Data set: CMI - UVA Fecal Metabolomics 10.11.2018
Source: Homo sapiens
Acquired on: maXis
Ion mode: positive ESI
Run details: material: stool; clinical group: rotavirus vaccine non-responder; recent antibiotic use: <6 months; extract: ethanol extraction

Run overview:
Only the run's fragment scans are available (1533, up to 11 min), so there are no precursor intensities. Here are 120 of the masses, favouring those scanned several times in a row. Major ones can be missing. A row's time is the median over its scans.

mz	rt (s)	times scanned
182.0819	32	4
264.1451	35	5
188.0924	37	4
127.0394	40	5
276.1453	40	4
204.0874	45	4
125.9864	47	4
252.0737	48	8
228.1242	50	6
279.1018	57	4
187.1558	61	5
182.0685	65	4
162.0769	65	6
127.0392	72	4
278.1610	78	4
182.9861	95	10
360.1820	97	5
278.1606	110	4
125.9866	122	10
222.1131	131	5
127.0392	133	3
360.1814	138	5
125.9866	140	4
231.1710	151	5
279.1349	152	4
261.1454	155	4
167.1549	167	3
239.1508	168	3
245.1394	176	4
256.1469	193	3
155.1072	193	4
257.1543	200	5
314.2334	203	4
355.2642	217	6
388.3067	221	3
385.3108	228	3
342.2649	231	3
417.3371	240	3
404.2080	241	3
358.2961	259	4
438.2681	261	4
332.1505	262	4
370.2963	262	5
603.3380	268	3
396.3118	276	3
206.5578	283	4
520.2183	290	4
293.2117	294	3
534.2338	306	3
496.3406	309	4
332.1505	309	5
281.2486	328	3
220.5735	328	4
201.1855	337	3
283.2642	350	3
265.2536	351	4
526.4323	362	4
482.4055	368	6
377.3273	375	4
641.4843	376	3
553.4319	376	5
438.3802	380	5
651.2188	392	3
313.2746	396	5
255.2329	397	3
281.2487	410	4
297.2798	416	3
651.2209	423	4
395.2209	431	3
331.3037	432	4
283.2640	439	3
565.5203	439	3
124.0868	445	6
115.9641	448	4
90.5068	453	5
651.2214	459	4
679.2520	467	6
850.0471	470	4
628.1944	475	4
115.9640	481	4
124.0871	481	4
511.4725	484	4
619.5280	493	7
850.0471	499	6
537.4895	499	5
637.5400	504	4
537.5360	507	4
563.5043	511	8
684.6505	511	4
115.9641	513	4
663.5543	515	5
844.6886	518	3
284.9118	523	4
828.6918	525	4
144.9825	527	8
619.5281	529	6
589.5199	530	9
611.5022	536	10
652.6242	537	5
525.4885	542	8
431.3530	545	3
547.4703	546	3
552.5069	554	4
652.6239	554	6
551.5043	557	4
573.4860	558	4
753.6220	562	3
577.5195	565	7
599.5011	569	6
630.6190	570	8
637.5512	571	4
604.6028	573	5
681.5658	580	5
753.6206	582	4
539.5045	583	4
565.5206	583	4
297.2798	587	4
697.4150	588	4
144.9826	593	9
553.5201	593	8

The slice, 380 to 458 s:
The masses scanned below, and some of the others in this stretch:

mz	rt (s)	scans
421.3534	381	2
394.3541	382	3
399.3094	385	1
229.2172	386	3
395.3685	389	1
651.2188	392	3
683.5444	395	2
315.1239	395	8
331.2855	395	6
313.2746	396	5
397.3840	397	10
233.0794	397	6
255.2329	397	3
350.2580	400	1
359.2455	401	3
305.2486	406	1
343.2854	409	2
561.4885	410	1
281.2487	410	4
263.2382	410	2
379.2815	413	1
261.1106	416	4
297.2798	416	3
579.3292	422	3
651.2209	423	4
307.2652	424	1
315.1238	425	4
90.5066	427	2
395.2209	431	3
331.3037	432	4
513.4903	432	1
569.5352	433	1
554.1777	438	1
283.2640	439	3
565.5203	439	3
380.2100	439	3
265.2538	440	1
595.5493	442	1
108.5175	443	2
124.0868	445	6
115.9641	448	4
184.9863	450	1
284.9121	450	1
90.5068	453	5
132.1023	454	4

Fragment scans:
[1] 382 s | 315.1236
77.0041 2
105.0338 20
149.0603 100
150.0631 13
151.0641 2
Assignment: Likely Diethylene glycol dibenzoate, O=C(OCCOCCOC(=O)c1ccccc1)c1ccccc1 (C18H18O5, [M+H]+). This scan alone may not settle the call.
Fragment ions:
m/z 149.0603 C9H9O2+
m/z 105.0338 C7H5O+ benzoyl
Possible structures for C18H18O5 [M+H]+ (probability):
Diethylene glycol dibenzoate, O=C(OCCOCCOC(=O)c1ccccc1)c1ccccc1, p=0.87
none of these, p=0.13

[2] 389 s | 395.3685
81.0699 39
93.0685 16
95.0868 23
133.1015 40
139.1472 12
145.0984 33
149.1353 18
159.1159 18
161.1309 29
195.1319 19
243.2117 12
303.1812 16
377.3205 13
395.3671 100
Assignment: Composition C29H47+; not identified further.

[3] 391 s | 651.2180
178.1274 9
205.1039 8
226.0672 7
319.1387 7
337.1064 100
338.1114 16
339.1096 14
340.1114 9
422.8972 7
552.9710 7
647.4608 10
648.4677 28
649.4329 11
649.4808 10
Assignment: Best ion formula, uncertain: C36H36NaO10+. This scan alone may not settle the call.
Fragment ions:
m/z 319.1387 C14H23O8+

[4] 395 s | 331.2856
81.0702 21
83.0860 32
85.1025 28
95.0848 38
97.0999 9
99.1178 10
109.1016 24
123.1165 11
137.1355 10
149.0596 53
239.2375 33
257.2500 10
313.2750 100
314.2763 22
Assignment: A weak lead: MG 16:0, C19H38O4, [M+H]+.
Fragment ions:
m/z 313.2750 C19H37O3+ loss of H2O
m/z 239.2375 C16H31O+ loss of C3H8O3
m/z 123.1165 C9H15+
m/z 109.1016 C8H13+
m/z 99.1178 C7H15+
m/z 95.0848 C7H11+
m/z 83.0860 C6H11+
m/z 81.0702 C6H9+

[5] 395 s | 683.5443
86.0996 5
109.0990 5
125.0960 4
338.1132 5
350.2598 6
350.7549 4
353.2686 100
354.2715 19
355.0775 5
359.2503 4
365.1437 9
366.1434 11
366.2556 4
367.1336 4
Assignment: Appears at about the same time as scan 4, and together they fit one molecule, C19H38O4, as [M+H]+ there and [2M+Na]+ here. The ion is then C38H76NaO8+.

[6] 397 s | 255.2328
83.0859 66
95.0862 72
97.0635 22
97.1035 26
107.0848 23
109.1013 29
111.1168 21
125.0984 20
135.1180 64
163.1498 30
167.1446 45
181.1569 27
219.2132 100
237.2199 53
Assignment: Composition C16H31O2+; not identified further. This scan alone may not settle the call.

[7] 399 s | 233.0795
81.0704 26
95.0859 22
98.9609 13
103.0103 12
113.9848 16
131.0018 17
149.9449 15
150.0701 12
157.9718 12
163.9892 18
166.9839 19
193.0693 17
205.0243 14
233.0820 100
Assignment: By mass alone: 95.0859 C7H11+, 81.0704 C6H9+. No confident formula. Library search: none.

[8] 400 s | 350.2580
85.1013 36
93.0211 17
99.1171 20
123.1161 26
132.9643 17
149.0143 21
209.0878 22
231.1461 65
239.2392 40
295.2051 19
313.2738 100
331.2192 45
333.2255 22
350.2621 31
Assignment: By mass alone: 99.1171 C7H15+, 85.1013 C6H13+. No confident formula. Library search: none.

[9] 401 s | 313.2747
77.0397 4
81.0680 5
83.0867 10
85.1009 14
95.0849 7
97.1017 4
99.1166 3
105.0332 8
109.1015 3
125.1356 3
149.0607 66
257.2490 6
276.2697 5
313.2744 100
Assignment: Elutes with scan 4, and the two masses fit one molecule, C19H38O4, as [M+H]+ there and [M+H-H2O]+ here. So this ion is probably C19H37O3+.

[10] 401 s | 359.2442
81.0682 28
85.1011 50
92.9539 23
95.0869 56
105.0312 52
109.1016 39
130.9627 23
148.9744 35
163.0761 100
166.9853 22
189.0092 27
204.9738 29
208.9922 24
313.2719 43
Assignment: By mass alone: 109.1016 C8H13+, 85.1011 C6H13+. No confident formula. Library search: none.

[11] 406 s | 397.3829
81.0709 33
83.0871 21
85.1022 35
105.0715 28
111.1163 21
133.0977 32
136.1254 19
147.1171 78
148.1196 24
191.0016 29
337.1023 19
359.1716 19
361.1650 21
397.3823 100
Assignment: Best ion formula, uncertain: C29H49+. This scan alone may not settle the call. Much of the strong signal is not assigned to this ion.

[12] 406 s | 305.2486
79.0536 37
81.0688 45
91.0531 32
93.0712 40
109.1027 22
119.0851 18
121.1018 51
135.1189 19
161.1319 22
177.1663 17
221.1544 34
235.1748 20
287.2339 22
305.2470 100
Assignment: Composition C20H33O2+; not identified further.

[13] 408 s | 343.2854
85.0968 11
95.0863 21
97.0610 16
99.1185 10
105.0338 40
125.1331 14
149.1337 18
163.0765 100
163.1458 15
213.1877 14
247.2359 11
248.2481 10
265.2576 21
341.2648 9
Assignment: Best ion formula, uncertain: C20H39O4+.

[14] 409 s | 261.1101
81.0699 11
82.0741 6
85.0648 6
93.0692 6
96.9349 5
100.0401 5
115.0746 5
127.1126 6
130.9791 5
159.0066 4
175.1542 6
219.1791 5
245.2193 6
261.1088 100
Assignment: Best ion formula, uncertain: C13H18NaO4+. This scan alone may not settle the call.

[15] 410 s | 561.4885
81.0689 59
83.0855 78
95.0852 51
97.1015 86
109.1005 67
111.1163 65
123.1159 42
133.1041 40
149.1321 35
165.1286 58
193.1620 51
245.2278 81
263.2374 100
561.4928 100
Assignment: Formula candidates: C36H65O4+ 0.65. Top candidate: [M+H]+ of C36H64O4. Assuming C36H65O4+: fragment formulas: 263.2374 C18H31O+, 245.2278 C18H29+, 165.1286 C11H17O+, 149.1321 C11H17+, 111.1163 C8H15+, 109.1005 C8H13+, 97.1015 C7H13+, 95.0852 C7H11+, 83.0855 C6H11+. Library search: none.

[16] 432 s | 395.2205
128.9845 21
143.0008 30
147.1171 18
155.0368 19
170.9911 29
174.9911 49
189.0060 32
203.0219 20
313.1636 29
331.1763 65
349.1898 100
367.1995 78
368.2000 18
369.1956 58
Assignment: By mass alone: 147.1171 C11H15+. No confident formula. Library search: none.

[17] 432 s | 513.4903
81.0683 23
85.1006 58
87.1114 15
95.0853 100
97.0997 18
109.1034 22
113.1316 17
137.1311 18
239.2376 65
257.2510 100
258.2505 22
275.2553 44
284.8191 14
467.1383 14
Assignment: Best ion formula, uncertain: C32H65O4+.

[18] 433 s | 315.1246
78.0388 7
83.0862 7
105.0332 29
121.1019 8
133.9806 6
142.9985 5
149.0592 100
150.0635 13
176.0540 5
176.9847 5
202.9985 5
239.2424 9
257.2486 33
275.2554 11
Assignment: Best ion formula, uncertain: C18H19O5+.
Fragment ions:
m/z 149.0592 C9H9O2+
m/z 142.9985 C5H3O5+
m/z 121.1019 C9H13+
m/z 105.0332 C7H5O+
m/z 83.0862 C6H11+
Possible structures for C18H18O5 [M+H]+ (probability):
Diethylene glycol dibenzoate, O=C(OCCOCCOC(=O)c1ccccc1)c1ccccc1, p=0.45
none of these, p=0.55

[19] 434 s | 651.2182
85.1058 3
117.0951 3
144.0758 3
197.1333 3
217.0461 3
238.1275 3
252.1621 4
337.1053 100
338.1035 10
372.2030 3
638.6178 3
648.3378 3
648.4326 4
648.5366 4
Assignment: Best ion formula, uncertain: C36H36NaO10+. This scan alone may not settle the call.
Fragment ions:
m/z 337.1053 C18H18NaO5+

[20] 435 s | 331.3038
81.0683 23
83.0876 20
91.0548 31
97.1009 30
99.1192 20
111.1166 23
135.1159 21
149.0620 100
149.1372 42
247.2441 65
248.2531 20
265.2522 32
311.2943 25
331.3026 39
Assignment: By mass alone: 111.1166 C8H15+, 97.1009 C7H13+, 91.0548 C7H7+. Possible markers: 91.0548 (benzyl or tropylium). No confident formula. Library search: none.

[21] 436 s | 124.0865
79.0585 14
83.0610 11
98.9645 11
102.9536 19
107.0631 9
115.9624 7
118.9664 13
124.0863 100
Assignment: Best ion formula, uncertain: C6H10N3+. This scan alone may not settle the call.

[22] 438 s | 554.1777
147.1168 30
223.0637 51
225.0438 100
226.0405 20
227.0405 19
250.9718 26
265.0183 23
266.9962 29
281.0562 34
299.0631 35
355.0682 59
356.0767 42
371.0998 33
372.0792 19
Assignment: Reads as siloxane background ion. This scan alone may not settle the call.

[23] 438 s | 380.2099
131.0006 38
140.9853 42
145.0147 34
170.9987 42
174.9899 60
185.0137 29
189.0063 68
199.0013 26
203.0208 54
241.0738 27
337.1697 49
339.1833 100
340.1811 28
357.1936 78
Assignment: Reads as metal adduct ion.

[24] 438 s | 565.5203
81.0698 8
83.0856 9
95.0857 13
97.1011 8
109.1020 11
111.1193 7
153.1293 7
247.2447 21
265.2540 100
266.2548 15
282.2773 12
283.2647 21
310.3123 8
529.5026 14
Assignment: Composition C36H69O4+; not identified further. Likely class: Fatty Acyls.
Fragment ions:
m/z 283.2647 C18H35O2+
m/z 265.2540 C18H33O+
m/z 109.1020 C8H13+
m/z 97.1011 C7H13+
m/z 95.0857 C7H11+
m/z 83.0856 C6H11+
m/z 81.0698 C6H9+

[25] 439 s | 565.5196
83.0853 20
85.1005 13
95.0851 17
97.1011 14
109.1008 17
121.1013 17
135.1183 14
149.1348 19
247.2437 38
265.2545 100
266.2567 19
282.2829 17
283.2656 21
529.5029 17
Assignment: Composition C36H69O4+; not identified further. This scan alone may not settle the call.

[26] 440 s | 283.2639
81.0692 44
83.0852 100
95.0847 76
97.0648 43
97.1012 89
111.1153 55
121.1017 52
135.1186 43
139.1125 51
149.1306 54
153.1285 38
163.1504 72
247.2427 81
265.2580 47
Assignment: Composition C18H35O2+; not identified further. This scan alone may not settle the call.
Fragment ions:
m/z 247.2427 C18H31+ loss of 2 H2O
m/z 153.1285 C10H17O+
m/z 139.1125 C9H15O+
m/z 121.1017 C9H13+
m/z 97.1012 C7H13+
m/z 97.0648 C6H9O+
m/z 95.0847 C7H11+
m/z 83.0852 C6H11+
m/z 81.0692 C6H9+

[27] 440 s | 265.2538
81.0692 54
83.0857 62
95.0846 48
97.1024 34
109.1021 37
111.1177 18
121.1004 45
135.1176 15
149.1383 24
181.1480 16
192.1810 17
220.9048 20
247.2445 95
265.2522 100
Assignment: Composition C18H33O+; not identified further. This scan alone may not settle the call.

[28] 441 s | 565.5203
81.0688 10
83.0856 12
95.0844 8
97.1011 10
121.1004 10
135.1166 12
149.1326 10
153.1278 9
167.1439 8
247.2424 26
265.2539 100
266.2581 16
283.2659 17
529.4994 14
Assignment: Composition C36H69O4+; not identified further. Likely class: Fatty Acyls.
Fragment ions:
m/z 529.4994 C36H65O2+ loss of 2 H2O
m/z 265.2539 C18H33O+
m/z 247.2424 C18H31+
m/z 167.1439 C11H19O+
m/z 153.1278 C10H17O+
m/z 149.1326 C11H17+
m/z 135.1166 C10H15+
m/z 121.1004 C9H13+
m/z 97.1011 C7H13+
m/z 83.0856 C6H11+

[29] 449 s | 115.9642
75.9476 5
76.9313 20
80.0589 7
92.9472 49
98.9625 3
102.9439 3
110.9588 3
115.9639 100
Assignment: Reads as inorganic or metal-containing ion.

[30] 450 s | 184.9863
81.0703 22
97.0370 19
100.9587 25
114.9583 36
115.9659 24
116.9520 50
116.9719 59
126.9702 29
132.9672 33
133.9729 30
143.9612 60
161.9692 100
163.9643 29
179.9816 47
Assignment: Reads as inorganic or metal-containing ion. This scan alone may not settle the call.

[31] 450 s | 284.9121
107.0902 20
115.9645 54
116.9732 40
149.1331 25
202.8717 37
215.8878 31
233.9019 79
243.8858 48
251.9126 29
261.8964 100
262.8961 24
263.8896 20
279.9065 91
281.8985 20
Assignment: Reads as inorganic or metal-containing ion.

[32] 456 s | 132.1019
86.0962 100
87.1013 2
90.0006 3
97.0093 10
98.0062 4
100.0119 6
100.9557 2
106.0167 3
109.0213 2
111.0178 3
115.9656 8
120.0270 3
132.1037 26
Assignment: [M+H]+ of C6H13NO2; a weak lead is Leucine, CC(C)CC(N)C(=O)O or something close to it. Likely class: Carboxylic acids and derivatives.
Fragment ions:
m/z 132.1037 C6H14NO2+ (precursor)
m/z 86.0962 C5H12N+ loss of CH2O2

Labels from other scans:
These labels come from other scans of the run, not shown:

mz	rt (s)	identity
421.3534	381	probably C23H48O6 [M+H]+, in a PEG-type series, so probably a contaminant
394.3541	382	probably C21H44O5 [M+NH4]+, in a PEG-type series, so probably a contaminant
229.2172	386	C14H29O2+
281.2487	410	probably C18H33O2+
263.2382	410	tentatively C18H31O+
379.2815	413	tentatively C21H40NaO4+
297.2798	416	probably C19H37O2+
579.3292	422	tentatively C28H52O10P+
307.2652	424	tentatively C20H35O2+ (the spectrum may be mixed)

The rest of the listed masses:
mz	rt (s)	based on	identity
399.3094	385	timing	probably [M+Na]+ of the molecule that gives 394.3541 (C21H44O5), in a PEG-type series, so probably a contaminant
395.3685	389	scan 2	probably C29H47+
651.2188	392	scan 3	tentatively C36H36NaO10+
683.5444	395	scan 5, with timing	probably [2M+Na]+ of the molecule that gives 331.2855 (tentatively MG 16:0)
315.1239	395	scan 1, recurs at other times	likely Diethylene glycol dibenzoate, C18H18O5 [M+H]+, usually a lab contaminant (perhaps background, or a peak's tail)
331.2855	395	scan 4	tentatively MG 16:0, C19H38O4 [M+H]+
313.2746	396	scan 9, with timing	probably [M+H-H2O]+ of the molecule that gives 331.2855 (tentatively MG 16:0)
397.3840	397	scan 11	tentatively C29H49+ (the spectrum may be mixed)
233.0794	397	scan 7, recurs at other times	unknown (perhaps background, or a peak's tail)
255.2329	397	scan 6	probably C16H31O2+
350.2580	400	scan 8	unknown
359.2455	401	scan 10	unknown
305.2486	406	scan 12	probably C20H33O2+
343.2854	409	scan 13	tentatively C20H39O4+
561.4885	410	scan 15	unknown
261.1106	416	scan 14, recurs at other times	tentatively C13H18NaO4+ (perhaps background, or a peak's tail)
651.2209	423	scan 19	tentatively C36H36NaO10+
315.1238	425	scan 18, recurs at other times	tentatively C18H19O5+ (perhaps background, or a peak's tail)
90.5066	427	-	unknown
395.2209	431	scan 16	unknown
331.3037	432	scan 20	unknown
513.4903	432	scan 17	tentatively C32H65O4+
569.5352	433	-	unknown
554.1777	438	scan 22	probably a siloxane background ion
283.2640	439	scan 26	probably C18H35O2+
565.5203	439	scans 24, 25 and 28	C36H69O4+
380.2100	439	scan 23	probably a metal adduct ion
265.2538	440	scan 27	probably C18H33O+
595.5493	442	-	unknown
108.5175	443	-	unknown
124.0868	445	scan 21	tentatively C6H10N3+
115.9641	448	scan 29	probably an inorganic or metal-containing ion
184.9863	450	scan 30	probably an inorganic or metal-containing ion
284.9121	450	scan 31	probably an inorganic or metal-containing ion
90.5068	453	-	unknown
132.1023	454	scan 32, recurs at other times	tentatively Leucine or an isomer, C6H13NO2 [M+H]+ (perhaps background, or a peak's tail)

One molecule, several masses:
- At 382 s, 2 masses probably come from one molecule, C21H44O5, in a PEG-type series, so probably a contaminant: 394.3541 [M+NH4]+ and 399.3094 [M+Na]+.
- At 395 s, 3 masses probably come from one molecule, tentatively MG 16:0 (C19H38O4): 331.2855 [M+H]+, 313.2746 [M+H-H2O]+ and 683.5444 [2M+Na]+.